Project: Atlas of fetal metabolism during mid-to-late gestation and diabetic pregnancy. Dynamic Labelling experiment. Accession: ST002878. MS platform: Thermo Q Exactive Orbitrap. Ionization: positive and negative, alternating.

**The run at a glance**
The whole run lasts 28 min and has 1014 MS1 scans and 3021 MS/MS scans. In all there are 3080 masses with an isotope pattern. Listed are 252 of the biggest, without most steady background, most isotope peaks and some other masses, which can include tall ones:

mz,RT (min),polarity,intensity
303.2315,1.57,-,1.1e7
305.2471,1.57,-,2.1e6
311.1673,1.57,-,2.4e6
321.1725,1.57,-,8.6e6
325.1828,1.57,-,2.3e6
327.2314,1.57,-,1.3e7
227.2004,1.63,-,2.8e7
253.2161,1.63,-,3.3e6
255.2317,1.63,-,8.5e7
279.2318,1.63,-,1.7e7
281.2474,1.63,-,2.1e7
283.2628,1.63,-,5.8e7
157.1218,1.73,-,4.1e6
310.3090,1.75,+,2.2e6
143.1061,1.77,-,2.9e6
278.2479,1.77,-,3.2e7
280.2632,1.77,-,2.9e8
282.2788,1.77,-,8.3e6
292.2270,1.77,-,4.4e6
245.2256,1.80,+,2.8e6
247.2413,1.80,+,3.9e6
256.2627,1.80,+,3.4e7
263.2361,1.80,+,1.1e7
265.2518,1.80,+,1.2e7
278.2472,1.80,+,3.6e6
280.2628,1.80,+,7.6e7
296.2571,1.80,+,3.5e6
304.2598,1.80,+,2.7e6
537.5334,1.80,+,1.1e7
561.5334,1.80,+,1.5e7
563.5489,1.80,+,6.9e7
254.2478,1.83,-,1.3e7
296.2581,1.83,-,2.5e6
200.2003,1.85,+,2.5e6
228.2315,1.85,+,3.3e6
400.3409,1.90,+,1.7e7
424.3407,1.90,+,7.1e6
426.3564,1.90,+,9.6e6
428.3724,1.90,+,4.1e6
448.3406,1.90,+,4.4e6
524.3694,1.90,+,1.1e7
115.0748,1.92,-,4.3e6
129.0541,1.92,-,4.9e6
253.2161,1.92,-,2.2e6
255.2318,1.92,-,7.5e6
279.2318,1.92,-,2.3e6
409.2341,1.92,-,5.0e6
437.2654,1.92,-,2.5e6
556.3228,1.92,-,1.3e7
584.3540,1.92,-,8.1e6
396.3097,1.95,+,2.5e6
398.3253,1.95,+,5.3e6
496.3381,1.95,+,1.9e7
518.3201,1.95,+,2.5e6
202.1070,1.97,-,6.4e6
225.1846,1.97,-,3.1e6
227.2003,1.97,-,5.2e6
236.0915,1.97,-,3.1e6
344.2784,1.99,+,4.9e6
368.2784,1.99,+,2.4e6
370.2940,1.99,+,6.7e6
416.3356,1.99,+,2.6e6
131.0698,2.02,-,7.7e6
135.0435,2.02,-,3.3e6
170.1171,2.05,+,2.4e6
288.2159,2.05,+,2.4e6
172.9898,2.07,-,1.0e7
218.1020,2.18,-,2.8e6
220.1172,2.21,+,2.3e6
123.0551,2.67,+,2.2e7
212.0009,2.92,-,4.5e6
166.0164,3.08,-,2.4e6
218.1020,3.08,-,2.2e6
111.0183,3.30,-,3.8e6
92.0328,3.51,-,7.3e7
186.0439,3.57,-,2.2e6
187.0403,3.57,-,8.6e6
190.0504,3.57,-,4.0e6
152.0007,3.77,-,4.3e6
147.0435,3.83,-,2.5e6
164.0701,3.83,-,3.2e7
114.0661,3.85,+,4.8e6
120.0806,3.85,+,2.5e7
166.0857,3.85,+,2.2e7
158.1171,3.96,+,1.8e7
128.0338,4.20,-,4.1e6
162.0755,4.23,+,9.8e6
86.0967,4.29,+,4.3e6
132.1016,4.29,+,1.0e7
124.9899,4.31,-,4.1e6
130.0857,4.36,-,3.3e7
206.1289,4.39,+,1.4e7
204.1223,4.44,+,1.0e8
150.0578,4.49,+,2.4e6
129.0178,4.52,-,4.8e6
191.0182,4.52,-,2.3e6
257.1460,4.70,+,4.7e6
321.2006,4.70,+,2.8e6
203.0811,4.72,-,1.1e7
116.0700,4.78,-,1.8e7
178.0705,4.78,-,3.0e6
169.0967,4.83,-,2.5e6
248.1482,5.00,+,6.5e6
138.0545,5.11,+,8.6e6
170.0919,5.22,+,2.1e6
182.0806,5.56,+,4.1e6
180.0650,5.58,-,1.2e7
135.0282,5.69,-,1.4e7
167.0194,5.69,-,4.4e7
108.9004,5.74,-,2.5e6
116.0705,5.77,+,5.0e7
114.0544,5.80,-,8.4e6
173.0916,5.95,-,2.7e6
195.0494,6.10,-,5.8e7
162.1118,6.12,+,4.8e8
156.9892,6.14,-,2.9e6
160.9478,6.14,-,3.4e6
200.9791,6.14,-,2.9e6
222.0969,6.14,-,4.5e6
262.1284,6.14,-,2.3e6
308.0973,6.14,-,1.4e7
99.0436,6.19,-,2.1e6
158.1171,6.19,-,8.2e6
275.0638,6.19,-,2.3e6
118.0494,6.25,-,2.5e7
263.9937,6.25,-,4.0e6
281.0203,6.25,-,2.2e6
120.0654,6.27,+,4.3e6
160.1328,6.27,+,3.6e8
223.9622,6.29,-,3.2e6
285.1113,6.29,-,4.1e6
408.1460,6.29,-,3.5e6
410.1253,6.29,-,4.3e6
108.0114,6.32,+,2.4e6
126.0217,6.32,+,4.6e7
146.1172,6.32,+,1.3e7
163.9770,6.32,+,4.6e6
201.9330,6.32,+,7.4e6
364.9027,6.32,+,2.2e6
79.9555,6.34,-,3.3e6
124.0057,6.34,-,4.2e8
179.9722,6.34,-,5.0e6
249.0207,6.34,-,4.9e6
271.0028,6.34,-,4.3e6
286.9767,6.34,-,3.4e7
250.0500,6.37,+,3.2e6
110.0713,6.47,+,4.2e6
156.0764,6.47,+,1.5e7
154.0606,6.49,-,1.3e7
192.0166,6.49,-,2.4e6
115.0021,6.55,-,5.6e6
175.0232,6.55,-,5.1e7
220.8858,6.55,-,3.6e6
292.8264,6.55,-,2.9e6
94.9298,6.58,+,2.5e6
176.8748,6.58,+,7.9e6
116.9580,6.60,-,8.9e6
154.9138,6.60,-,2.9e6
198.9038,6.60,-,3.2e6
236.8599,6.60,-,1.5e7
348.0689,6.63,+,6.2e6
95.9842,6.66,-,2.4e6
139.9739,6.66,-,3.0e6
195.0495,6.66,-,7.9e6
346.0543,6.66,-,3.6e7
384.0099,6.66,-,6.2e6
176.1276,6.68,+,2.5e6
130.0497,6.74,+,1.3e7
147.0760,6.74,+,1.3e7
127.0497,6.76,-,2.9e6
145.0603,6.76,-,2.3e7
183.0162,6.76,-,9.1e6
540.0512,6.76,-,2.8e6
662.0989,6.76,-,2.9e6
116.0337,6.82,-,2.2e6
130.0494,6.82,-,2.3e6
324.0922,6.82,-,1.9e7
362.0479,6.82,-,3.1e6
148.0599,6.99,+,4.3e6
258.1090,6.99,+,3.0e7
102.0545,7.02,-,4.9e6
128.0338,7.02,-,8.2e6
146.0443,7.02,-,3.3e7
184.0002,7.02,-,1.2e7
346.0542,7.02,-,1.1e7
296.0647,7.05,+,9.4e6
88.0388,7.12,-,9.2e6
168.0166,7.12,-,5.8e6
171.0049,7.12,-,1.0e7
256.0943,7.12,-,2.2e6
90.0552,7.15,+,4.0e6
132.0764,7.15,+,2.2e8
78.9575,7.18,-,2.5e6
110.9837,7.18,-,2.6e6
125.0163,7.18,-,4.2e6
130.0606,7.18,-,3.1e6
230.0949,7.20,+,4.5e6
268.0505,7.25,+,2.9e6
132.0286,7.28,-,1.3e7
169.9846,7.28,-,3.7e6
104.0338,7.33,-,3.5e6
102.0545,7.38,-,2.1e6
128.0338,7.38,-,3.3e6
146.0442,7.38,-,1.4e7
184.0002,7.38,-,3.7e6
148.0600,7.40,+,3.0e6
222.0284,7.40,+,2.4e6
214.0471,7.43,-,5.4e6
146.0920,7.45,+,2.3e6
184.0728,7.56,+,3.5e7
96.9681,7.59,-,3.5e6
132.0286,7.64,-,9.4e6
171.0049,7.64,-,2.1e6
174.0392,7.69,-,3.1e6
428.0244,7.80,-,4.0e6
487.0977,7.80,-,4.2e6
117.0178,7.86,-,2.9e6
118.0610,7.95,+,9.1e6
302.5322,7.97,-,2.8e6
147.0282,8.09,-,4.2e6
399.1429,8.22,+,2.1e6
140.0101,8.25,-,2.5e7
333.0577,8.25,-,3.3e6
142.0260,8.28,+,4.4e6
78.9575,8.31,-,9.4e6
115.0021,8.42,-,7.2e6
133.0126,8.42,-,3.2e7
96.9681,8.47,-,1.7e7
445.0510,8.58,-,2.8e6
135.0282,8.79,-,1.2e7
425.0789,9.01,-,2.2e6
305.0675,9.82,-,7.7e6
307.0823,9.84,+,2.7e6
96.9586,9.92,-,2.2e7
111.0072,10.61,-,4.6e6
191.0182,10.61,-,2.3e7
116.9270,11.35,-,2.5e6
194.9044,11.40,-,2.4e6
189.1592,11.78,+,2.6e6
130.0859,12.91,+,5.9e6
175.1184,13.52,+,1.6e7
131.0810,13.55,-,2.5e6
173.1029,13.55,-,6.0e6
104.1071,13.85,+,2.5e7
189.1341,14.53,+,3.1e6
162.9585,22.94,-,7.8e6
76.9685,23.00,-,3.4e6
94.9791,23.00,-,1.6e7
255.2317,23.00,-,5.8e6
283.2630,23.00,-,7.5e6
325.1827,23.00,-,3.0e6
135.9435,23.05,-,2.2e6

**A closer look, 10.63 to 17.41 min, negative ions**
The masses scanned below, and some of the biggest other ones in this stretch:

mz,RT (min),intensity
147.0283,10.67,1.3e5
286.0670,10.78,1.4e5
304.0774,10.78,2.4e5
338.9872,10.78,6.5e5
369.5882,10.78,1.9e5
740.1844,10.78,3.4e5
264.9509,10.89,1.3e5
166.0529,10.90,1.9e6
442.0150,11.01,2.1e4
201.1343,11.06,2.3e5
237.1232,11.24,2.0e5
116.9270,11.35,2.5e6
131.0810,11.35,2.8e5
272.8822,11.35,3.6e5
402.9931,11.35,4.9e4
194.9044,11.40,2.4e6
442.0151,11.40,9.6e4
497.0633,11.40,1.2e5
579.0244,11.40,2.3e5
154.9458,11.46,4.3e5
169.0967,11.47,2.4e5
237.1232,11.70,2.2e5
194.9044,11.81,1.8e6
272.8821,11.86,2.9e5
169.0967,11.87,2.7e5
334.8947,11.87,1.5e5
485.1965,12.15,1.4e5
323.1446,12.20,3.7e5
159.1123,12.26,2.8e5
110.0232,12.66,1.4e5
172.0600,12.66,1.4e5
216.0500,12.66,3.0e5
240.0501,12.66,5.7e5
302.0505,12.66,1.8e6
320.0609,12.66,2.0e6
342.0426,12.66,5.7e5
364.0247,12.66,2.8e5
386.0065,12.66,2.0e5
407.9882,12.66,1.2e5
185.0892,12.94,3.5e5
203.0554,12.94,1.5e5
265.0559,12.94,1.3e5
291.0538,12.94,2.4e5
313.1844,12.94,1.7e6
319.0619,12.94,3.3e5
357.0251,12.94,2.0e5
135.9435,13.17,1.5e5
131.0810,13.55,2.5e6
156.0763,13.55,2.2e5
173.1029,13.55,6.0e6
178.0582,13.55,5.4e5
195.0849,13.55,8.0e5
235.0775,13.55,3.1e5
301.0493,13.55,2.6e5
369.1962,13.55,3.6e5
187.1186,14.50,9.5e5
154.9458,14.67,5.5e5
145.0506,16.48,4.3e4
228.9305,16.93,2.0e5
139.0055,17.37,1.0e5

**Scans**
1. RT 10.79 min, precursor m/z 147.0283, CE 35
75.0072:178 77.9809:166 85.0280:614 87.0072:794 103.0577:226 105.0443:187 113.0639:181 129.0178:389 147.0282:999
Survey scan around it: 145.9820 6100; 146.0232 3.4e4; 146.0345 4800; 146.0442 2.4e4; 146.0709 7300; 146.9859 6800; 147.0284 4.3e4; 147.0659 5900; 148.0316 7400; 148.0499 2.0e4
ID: Mass differences fit H2O to 129.0178, C2H4O2 to 87.0072.

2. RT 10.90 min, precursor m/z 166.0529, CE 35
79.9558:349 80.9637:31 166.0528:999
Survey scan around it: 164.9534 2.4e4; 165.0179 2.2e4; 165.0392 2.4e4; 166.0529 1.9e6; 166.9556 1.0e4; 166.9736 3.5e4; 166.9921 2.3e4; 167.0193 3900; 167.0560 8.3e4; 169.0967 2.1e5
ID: Tentative composition C7H9N3P-. Possibly formed in the source.

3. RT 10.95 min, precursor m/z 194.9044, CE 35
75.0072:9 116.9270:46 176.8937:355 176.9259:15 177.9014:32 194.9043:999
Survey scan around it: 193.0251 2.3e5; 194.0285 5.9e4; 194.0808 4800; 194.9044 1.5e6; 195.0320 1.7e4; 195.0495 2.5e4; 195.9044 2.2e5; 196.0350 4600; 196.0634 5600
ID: Reads as inorganic or metal-containing ion.

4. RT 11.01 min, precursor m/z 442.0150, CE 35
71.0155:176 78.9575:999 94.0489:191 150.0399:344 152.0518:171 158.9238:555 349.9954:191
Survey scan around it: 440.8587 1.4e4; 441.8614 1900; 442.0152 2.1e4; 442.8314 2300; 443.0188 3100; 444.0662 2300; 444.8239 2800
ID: [M-H]- of C10H15N5O11P2, probably Guanosine diphosphate, Nc1nc(=O)c2ncn(C3OC(COP(=O)(O)OP(=O)(O)O)C(O)C3O)c2[nH]1. Some main peaks are unassigned, so the spectrum may be mixed.

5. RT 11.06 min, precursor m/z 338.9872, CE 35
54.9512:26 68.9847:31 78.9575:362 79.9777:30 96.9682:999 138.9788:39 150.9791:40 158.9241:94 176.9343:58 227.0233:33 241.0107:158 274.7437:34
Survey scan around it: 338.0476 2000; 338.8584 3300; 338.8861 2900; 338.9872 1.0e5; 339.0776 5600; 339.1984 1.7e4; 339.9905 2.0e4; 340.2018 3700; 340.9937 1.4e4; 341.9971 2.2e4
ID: Tentative composition C6H13O12P2-. This spectrum alone may not be enough to confirm it.

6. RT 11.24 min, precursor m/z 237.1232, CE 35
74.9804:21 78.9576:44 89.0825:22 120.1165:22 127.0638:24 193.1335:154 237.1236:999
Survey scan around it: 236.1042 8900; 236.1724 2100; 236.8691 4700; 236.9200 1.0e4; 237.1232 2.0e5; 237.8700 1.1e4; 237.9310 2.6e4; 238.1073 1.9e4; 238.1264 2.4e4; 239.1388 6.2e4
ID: Tentative composition C12H17N2O3-. This scan alone may not settle the call.
Peaks: 193.1335 C11H17N2O-; 237.1236 C12H17N2O3- (precursor)

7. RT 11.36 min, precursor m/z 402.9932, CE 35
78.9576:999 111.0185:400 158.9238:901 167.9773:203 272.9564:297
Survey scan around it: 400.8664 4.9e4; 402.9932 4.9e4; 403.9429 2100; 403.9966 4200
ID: The ion is C9H13N2O12P2-.

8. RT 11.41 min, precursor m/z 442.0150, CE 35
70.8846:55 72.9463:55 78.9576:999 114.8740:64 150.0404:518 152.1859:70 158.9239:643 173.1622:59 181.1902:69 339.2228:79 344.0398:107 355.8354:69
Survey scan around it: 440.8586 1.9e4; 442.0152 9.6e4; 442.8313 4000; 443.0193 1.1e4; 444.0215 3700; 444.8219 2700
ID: [M-H]- of C10H15N5O11P2, probably Guanosine diphosphate, Nc1nc(=O)c2ncn(C3OC(COP(=O)(O)OP(=O)(O)O)C(O)C3O)c2[nH]1.

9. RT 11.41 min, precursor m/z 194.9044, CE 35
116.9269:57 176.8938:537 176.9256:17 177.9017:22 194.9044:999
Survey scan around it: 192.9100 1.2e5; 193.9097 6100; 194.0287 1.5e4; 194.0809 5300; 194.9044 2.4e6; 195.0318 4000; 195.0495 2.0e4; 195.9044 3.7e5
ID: Reads as inorganic or metal-containing ion.

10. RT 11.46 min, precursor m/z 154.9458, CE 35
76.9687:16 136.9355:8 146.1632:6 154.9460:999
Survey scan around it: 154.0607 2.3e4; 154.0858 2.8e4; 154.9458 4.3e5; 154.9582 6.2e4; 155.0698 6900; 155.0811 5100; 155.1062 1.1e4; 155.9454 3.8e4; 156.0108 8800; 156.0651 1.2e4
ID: Reads as inorganic or metal-containing ion. This scan alone may not settle the call.

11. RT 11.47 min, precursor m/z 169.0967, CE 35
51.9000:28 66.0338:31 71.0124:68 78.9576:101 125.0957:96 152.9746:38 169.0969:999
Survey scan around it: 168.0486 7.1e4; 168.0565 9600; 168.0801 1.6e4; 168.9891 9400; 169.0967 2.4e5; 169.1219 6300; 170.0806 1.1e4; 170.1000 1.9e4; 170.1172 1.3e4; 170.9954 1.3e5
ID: Tentative composition C8H13N2O2-. This spectrum alone may not be enough to confirm it.

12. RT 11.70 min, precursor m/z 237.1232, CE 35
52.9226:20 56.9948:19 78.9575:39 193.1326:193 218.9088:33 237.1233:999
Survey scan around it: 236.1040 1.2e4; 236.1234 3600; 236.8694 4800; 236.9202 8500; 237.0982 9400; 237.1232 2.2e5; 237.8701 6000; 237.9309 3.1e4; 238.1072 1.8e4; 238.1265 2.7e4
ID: Tentative composition C12H17N2O3-. This scan alone may not settle the call.

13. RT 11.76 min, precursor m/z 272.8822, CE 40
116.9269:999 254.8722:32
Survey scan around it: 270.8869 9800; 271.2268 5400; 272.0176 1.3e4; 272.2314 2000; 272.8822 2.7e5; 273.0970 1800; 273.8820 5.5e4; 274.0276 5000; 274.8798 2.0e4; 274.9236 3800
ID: Reads as inorganic or metal-containing ion. This scan alone may not settle the call.

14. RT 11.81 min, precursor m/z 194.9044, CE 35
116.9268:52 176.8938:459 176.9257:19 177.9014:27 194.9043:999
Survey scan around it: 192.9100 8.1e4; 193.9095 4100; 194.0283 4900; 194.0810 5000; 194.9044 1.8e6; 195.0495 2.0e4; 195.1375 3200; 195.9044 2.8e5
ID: Reads as inorganic or metal-containing ion.

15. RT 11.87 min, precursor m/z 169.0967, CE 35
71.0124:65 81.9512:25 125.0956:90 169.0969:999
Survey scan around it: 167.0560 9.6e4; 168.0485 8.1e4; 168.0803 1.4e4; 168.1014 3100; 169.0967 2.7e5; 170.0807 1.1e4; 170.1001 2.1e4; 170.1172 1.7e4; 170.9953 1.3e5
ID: Tentative composition C8H13N2O2-. This spectrum alone may not be enough to confirm it.

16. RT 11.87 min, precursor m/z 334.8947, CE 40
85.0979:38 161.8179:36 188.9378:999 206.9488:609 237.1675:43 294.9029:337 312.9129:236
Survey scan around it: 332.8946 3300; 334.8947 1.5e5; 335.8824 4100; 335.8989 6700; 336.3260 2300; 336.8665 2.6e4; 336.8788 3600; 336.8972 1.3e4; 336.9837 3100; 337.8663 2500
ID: Reads as inorganic or metal-containing ion.

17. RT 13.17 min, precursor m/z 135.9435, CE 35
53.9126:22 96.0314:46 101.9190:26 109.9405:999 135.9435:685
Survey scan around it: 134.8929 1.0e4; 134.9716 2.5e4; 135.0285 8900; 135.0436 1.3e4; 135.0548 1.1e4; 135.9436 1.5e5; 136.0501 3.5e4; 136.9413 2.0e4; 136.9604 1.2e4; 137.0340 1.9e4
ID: Reads as inorganic or metal-containing ion.

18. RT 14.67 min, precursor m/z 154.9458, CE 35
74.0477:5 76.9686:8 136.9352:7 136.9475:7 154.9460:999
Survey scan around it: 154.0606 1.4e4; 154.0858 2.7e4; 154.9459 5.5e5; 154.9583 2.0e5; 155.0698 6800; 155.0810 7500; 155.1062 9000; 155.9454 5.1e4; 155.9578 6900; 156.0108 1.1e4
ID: Reads as inorganic or metal-containing ion.

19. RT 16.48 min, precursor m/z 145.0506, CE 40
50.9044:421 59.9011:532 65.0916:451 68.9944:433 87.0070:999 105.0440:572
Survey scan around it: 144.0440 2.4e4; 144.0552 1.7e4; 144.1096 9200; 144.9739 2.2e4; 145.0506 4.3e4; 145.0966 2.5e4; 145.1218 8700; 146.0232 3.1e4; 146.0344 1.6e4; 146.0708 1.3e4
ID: Tentative composition C6H9O4-. Some main peaks are unassigned, so the spectrum may be mixed. The spectrum may be mixed.

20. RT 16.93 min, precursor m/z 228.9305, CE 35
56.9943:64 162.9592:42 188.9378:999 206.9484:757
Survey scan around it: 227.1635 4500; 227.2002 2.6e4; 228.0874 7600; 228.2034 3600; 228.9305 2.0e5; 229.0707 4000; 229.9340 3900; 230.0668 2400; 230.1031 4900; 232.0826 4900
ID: Reads as inorganic or metal-containing ion.

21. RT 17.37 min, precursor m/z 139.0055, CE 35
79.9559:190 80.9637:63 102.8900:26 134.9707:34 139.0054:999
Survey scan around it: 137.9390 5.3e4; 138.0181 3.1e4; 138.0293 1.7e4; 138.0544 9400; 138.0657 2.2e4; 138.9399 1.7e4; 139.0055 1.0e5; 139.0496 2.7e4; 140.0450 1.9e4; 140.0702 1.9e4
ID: Reads as inorganic or metal-containing ion.

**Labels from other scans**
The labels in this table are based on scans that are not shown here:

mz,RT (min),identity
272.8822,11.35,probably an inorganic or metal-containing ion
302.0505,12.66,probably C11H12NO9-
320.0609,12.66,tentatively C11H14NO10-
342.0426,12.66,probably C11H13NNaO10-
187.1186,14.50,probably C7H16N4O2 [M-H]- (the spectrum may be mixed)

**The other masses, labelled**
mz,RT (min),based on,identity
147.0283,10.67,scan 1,unlabelled
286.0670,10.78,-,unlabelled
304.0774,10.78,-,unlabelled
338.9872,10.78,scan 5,tentatively C6H13O12P2-
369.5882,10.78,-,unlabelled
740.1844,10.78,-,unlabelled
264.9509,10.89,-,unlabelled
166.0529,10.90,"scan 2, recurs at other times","tentatively C7H9N3P- (perhaps background, or a peak's tail)"
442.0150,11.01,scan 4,"likely Guanosine diphosphate, C10H15N5O11P2 [M-H]- (the spectrum may be mixed)"
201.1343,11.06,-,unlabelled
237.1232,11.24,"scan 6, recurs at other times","tentatively C12H17N2O3- (perhaps background, or a peak's tail)"
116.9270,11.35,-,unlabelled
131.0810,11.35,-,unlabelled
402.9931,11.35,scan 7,probably C9H13N2O12P2-
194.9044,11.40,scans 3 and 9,probably an inorganic or metal-containing ion
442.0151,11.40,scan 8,"likely Guanosine diphosphate, C10H15N5O11P2 [M-H]-"
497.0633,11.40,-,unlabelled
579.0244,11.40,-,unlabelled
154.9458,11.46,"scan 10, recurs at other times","probably an inorganic or metal-containing ion (perhaps background, or a peak's tail)"
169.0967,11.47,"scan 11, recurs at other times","tentatively C8H13N2O2- (perhaps background, or a peak's tail)"
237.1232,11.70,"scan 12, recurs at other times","tentatively C12H17N2O3- (perhaps background, or a peak's tail)"
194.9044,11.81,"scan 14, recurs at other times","probably an inorganic or metal-containing ion (perhaps background, or a peak's tail)"
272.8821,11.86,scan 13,probably an inorganic or metal-containing ion
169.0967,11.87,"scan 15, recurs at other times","tentatively C8H13N2O2- (perhaps background, or a peak's tail)"
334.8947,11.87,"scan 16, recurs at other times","probably an inorganic or metal-containing ion (perhaps background, or a peak's tail)"
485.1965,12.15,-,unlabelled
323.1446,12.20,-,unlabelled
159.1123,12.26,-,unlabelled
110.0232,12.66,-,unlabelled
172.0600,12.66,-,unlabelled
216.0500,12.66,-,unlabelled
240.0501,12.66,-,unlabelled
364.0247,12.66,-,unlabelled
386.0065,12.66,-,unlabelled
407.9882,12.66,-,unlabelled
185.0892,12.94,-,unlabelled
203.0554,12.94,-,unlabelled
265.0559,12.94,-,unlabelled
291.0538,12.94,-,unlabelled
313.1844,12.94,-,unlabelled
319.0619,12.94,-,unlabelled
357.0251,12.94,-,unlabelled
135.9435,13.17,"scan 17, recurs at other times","probably an inorganic or metal-containing ion (perhaps background, or a peak's tail)"
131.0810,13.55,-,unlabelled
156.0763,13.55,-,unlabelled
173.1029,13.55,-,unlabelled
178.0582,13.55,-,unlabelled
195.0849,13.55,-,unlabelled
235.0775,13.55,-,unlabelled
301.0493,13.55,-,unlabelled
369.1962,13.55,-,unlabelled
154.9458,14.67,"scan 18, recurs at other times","probably an inorganic or metal-containing ion (perhaps background, or a peak's tail)"
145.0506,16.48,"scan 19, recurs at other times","tentatively C6H9O4- (the spectrum may be mixed) (perhaps background, or a peak's tail)"
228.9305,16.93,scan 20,probably an inorganic or metal-containing ion
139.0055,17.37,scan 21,probably an inorganic or metal-containing ion